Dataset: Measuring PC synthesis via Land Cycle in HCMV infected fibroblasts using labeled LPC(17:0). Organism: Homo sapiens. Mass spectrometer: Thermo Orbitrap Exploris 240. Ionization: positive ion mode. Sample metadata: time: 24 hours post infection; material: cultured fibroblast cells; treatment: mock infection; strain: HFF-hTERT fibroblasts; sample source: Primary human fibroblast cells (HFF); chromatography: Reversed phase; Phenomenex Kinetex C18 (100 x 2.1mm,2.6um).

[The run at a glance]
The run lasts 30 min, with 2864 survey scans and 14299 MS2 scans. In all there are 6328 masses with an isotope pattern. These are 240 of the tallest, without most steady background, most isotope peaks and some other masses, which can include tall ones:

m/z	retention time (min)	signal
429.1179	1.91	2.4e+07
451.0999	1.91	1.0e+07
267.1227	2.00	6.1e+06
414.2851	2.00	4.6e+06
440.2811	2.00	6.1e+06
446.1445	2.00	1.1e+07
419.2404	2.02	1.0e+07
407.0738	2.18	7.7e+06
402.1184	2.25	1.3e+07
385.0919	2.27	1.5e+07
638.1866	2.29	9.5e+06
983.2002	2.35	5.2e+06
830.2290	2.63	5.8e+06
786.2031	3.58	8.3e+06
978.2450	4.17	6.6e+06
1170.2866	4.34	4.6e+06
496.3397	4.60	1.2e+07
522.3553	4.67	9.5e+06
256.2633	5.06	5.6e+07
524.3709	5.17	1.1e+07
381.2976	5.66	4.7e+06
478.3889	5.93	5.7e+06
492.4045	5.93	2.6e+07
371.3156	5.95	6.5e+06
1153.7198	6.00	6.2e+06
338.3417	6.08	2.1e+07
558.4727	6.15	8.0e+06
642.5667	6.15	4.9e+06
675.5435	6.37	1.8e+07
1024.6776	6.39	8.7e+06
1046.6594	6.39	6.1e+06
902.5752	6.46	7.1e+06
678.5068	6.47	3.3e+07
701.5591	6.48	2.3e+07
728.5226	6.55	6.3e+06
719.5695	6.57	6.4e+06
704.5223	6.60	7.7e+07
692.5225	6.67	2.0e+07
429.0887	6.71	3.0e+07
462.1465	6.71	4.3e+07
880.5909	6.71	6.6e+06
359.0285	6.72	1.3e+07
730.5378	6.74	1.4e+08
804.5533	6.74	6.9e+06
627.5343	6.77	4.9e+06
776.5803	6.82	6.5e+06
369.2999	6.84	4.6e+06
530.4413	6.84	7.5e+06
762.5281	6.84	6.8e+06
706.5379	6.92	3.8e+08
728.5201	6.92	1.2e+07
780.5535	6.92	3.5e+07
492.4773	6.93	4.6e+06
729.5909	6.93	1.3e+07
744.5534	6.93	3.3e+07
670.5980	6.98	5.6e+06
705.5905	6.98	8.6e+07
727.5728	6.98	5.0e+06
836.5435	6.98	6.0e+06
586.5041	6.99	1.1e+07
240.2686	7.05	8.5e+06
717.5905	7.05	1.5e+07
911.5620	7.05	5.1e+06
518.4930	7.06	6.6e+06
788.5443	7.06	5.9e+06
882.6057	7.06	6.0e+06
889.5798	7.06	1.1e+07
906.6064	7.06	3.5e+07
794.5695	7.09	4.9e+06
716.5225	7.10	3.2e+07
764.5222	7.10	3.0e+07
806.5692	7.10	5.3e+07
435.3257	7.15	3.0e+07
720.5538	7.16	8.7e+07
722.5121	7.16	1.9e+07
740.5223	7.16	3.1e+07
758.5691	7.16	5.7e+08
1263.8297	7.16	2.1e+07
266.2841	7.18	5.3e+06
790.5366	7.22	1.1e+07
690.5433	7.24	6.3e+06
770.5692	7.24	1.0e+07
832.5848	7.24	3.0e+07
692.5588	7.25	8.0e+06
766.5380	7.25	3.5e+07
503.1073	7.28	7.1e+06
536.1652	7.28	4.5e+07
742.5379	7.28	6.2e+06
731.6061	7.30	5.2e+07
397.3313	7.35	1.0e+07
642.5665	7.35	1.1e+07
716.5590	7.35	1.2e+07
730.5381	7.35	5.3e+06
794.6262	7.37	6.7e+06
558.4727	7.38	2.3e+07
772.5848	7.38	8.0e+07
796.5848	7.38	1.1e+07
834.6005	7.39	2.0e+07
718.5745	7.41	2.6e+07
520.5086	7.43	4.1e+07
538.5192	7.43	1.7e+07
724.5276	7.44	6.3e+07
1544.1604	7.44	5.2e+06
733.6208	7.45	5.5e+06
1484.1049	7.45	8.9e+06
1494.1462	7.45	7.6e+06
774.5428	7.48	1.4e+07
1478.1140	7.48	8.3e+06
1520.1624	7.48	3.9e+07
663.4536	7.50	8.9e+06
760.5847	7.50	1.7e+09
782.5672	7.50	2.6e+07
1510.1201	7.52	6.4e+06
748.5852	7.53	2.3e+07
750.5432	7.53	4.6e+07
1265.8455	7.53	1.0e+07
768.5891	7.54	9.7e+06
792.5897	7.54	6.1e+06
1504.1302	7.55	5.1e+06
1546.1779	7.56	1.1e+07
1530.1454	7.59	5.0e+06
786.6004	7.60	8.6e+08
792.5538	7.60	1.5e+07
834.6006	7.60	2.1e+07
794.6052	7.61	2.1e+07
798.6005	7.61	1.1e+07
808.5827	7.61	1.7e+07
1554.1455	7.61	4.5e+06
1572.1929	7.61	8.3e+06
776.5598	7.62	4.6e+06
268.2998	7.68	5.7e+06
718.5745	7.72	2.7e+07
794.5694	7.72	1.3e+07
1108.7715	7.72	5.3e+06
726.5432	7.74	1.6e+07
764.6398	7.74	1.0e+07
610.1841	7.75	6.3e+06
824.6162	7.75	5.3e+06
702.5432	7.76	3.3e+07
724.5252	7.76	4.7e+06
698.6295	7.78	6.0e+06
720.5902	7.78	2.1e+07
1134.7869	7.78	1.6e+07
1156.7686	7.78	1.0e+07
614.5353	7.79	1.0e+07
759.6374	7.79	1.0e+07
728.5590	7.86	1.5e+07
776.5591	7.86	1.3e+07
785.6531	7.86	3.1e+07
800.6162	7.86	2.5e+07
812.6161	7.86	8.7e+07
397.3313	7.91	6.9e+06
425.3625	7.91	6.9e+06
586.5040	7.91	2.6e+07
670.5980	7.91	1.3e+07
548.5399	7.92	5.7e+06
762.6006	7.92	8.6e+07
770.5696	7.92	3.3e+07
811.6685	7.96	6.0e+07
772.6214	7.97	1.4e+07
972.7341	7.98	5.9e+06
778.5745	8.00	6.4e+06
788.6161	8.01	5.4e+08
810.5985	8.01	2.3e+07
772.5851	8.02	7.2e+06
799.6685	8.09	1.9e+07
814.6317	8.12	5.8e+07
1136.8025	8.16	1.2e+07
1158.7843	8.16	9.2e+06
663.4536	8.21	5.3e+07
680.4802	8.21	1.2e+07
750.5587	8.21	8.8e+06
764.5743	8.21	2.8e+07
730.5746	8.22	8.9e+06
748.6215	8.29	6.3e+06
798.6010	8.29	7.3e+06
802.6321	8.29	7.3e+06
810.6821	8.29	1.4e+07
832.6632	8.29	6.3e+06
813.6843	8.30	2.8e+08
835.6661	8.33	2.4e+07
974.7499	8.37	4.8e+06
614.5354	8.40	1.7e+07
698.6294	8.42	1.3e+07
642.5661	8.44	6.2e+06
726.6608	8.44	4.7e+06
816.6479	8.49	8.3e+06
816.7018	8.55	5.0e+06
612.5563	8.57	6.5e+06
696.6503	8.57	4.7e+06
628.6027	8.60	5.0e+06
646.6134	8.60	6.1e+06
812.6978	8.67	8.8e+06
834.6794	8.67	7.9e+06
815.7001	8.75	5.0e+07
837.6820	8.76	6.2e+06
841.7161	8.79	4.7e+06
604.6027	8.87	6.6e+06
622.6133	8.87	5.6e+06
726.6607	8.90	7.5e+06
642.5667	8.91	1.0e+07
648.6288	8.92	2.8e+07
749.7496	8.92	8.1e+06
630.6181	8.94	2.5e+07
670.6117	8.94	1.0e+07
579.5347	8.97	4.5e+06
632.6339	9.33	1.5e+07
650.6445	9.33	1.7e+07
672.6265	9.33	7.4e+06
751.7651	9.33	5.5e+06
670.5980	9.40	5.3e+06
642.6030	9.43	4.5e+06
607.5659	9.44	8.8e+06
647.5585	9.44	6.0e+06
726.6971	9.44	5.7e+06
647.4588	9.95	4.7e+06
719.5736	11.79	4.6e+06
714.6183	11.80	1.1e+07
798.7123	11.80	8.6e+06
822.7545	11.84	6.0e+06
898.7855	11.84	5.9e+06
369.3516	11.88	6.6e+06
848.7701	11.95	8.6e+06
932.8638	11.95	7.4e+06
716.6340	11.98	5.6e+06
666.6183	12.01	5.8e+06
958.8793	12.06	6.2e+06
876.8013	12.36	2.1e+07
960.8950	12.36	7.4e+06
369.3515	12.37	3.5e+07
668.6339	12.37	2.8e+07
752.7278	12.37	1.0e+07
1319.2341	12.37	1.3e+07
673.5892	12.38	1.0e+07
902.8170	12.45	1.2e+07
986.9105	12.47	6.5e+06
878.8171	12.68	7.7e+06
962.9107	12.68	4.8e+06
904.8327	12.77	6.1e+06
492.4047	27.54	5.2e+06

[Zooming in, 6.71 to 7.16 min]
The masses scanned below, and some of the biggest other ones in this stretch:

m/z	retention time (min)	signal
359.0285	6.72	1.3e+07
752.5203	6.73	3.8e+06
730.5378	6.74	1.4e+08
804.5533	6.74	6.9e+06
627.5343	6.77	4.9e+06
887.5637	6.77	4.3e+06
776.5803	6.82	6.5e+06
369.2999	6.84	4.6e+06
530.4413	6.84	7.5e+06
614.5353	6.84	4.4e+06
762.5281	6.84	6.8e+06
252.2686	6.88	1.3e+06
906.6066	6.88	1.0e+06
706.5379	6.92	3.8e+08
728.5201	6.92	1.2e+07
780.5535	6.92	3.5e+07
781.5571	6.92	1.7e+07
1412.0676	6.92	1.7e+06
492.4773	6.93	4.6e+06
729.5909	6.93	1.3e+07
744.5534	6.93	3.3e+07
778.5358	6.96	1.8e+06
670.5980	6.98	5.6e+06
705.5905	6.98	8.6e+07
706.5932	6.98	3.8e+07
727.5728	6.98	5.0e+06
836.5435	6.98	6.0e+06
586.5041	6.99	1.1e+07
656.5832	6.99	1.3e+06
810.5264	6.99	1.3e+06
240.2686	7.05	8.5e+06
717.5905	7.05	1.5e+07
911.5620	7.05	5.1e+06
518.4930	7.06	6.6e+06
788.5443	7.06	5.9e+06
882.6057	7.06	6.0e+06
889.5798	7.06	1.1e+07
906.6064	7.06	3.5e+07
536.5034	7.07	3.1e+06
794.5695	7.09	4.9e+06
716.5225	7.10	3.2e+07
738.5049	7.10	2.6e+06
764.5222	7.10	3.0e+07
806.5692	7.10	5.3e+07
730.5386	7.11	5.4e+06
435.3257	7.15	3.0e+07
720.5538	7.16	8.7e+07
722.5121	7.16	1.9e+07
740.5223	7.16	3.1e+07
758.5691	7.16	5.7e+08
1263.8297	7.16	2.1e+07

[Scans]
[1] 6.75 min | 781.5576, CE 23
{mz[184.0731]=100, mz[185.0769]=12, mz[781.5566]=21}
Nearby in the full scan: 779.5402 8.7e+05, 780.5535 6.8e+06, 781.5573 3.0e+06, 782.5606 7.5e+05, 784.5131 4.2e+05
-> A weak lead: PC 36:5, C44H78NO8P, [M+H]+. The selected precursor is its M+1 isotope peak. Estimated probability 0.67.

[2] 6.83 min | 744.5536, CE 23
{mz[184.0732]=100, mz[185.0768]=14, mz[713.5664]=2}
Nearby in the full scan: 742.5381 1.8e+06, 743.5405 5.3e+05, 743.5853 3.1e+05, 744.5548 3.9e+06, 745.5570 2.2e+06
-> Ion C41H79NO8P+, likely [M+H]+ of C41H78NO8P; structure open. Estimated probability 0.86. Class: Glycerophospholipids.

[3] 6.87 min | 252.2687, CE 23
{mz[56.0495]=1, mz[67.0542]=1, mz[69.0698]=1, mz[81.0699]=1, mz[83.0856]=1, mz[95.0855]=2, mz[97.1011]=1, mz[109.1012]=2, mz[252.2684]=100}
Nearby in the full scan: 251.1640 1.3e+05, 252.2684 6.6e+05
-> Peaks explained: 109.1012 C8H13+, 95.0855 C7H11+. The ion is C17H34N+. Estimated probability 1.00.

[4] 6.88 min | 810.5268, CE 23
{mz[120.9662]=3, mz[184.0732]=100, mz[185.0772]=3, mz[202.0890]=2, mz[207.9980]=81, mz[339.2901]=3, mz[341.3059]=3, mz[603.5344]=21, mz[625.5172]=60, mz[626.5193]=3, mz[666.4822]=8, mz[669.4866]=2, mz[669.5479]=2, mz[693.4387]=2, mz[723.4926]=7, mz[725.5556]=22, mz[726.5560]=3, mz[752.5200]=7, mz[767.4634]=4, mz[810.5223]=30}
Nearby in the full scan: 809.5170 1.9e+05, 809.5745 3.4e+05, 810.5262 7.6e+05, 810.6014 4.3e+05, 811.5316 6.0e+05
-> The ion is C42H78NNaO10P+. Estimated probability 0.92. Class: Glycerophospholipids. Another ion of the same compound would help confirm this.

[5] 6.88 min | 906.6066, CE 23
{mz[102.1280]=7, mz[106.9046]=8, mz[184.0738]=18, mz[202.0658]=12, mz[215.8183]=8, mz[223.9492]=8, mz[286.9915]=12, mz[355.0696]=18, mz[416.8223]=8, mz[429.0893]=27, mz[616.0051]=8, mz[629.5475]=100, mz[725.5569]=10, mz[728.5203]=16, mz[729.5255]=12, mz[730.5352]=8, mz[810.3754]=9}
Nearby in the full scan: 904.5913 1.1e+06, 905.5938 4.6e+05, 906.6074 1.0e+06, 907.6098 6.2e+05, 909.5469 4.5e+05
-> Fragment formulas: 729.5255 C37H78O11P+, 728.5203 C40H75NO8P+, 202.0658 C15H8N+. Level 3: PI 38:3 | C47H85O13P | [M+NH4]+.

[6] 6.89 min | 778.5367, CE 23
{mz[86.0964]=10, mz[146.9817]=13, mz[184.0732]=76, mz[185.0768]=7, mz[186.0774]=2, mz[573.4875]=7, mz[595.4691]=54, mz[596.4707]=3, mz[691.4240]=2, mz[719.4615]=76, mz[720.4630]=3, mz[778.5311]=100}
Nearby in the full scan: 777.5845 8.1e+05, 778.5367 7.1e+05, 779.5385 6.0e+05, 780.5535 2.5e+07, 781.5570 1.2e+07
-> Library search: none. No confident formula. Precursor loses C3H9N to 719.4615.

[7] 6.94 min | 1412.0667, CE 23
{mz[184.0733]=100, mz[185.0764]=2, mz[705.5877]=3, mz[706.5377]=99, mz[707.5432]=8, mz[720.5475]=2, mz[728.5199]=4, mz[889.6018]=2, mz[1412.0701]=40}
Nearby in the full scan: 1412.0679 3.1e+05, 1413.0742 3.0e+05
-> Ion formula probably C76H153N2O16P2+. Estimated probability 0.51.

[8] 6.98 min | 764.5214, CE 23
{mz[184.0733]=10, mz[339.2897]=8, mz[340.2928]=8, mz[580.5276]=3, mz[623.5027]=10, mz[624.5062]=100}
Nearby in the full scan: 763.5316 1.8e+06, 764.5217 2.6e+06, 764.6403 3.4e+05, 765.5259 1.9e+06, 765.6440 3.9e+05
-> Peaks explained: 623.5027 C41H67O4+, 184.0733 C5H15NO4P+. The ion is C43H75NO8P+.

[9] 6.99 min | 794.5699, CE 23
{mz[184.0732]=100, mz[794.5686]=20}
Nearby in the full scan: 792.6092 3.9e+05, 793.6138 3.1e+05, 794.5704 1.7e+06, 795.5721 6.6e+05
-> Ion C45H81NO8P+, likely [M+H]+ of C45H80NO8P; structure open. Estimated probability 1.00.

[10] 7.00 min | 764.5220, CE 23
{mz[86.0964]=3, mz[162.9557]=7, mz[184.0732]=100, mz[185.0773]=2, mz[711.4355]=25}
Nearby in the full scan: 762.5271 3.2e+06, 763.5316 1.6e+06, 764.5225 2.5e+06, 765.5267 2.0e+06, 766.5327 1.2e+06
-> Ion formula probably C43H75NO8P+. Estimated probability 0.83. Class: Glycerophospholipids.

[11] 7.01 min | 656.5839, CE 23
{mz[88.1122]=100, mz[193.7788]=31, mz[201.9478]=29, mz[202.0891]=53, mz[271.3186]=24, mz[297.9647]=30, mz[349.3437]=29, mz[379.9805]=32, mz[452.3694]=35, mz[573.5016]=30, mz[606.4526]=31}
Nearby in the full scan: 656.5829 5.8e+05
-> Ion formula probably C39H78NO6+. This scan alone may not settle the call.

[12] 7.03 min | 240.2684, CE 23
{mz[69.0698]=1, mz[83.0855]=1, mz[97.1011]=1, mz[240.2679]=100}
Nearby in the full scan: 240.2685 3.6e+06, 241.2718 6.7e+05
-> The ion is C16H34N+. Estimated probability 1.00.

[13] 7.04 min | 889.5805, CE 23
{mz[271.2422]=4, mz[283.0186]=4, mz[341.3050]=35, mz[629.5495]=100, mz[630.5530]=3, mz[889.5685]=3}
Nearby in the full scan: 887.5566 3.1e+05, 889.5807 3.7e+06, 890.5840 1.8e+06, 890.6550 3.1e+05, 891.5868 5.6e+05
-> Assigned product ions: 629.5495 C41H73O4+, 341.3050 C21H41O3+. A weak lead: PI 38:3, C47H85O13P, [M+H]+. Estimated probability 0.64.

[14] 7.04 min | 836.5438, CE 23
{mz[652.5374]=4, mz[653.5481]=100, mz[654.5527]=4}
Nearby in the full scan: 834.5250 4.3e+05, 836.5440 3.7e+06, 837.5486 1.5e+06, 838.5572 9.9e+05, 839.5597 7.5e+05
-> Ion formula probably C46H79NO10P+. Estimated probability 0.65.

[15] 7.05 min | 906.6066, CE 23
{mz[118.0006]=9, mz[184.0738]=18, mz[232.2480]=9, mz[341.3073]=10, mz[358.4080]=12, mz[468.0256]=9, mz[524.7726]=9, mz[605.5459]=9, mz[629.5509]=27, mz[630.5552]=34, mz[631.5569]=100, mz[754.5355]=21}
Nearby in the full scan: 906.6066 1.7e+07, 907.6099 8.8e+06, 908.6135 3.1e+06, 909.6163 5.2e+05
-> Appears at about the same time as scan 13, and together they fit one molecule, C47H85O13P, as [M+H]+ there and [M+NH4]+ here. A weak lead: PI 38:3, C47H85O13P, [M+NH4]+. Another ion of the same compound would help confirm this. Estimated probability 0.56.

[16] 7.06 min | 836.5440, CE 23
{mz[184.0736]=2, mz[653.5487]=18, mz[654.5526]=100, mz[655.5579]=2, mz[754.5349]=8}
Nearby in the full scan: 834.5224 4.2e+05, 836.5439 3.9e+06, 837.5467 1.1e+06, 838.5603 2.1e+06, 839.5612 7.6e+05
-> The ion is C46H79NO10P+. This scan alone may not settle the call.

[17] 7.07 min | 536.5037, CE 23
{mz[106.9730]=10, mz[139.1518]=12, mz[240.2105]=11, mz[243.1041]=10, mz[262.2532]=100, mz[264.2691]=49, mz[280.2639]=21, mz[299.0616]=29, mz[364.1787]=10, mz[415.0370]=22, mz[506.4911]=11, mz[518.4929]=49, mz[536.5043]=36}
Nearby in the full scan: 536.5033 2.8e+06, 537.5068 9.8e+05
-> Fragments: 264.2691 C18H34N+, 262.2532 C18H32N+. Ion C34H66NO3+, likely [M+H]+ of C34H65NO3; structure open. Estimated probability 0.96. Class: Sphingolipids.

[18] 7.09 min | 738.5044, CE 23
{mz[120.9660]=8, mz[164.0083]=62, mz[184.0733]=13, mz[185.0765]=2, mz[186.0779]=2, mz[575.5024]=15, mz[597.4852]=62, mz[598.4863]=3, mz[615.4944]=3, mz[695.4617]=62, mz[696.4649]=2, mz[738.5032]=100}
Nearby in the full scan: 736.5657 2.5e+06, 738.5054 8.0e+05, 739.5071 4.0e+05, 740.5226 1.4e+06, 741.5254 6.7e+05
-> Assigned product ions: 695.4617 C37H69NaO8P+, 615.4944 C37H68NaO5+, 164.0083 C2H8NNaO4P+. The ion is C39H74NNaO8P+. Estimated probability 0.95. Class: Glycerophospholipids.

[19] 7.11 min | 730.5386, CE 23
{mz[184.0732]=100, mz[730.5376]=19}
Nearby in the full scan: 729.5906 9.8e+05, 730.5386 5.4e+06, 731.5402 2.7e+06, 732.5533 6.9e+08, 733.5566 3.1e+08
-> Ion C40H77NO8P+, likely [M+H]+ of C40H76NO8P; structure open. Estimated probability 0.82. Class: Glycerophospholipids. This scan alone may not settle the call.

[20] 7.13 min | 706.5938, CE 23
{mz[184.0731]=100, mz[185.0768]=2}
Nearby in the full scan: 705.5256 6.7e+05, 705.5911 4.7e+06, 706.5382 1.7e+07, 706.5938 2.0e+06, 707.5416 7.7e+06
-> [M+H]+ of SM 34:0;O2, C39H81N2O6P. The selected precursor is its M+1 isotope peak. Estimated probability 0.91. The spectrum may be mixed.

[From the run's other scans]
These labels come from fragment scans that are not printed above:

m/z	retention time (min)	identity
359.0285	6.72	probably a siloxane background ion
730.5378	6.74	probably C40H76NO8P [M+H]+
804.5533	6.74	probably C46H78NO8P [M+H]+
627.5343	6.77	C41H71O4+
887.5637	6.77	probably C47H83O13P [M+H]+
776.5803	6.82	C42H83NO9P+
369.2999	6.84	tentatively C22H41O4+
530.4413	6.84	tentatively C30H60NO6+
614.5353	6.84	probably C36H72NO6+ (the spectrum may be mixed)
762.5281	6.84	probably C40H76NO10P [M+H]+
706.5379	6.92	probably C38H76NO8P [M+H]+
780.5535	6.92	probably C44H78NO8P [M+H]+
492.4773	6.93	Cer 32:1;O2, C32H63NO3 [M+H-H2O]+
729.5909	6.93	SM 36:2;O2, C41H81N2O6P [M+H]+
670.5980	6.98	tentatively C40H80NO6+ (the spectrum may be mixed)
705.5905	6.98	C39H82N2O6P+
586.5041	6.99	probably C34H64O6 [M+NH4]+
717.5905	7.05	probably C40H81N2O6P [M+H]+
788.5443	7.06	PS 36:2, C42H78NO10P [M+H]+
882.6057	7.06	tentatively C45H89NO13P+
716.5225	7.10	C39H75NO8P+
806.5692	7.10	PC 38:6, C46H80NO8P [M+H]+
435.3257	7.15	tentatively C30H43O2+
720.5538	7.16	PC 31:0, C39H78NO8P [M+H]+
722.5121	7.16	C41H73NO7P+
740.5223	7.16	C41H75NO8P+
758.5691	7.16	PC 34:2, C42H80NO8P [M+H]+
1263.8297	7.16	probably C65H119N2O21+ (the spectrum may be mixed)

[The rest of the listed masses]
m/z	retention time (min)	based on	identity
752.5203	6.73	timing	probably [M+Na]+ of the molecule that gives 730.5378 (C40H76NO8P)
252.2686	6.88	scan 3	C17H34N+
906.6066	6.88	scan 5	PI 38:3, C47H85O13P [M+NH4]+
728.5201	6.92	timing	probably [M+Na]+ of the molecule that gives 706.5379 (C38H76NO8P)
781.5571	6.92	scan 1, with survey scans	probably an isotope peak of 780.5535
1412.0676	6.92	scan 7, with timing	probably [2M+H]+ of the molecule that gives 706.5379 (C38H76NO8P)
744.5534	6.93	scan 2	probably C41H78NO8P [M+H]+
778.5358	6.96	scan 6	unknown
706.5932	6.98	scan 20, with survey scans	probably an isotope peak of 705.5905
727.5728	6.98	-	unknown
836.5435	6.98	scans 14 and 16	tentatively C46H79NO10P+
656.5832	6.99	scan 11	tentatively C39H78NO6+
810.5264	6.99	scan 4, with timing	probably [M+Na]+ of the molecule that gives 788.5443 (PS 36:2)
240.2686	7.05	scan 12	C16H34N+
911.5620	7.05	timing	probably [M+Na]+ of the molecule that gives 906.6064 (tentatively PI 38:3)
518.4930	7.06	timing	probably [M+H-H2O]+ of the molecule that gives 536.5034 (C34H65NO3)
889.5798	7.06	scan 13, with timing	probably [M+H]+ of the molecule that gives 906.6064 (tentatively PI 38:3)
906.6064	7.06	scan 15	tentatively PI 38:3, C47H85O13P [M+NH4]+
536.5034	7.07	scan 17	probably C34H65NO3 [M+H]+
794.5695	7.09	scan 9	probably C45H80NO8P [M+H]+
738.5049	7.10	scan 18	C39H74NNaO8P+
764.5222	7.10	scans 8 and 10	probably C43H75NO8P+
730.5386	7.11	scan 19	probably C40H76NO8P [M+H]+

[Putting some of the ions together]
- At 6.74 min, 2 masses probably come from one molecule, C40H76NO8P: 730.5378 [M+H]+ and 752.5203 [M+Na]+.
- At 6.92 min, 3 masses probably come from one molecule, C38H76NO8P: 706.5379 [M+H]+, 728.5201 [M+Na]+ and 1412.0676 [2M+H]+.
- At 7.06 min, 2 masses probably come from one molecule, PS 36:2 (C42H78NO10P): 788.5443 [M+H]+ and 810.5264 [M+Na]+.
- At 7.06 min, 3 masses probably come from one molecule, tentatively PI 38:3 (C47H85O13P): 906.6064 [M+NH4]+, 889.5798 [M+H]+ and 911.5620 [M+Na]+.
- At 7.07 min, 2 masses probably come from one molecule, C34H65NO3: 536.5034 [M+H]+ and 518.4930 [M+H-H2O]+.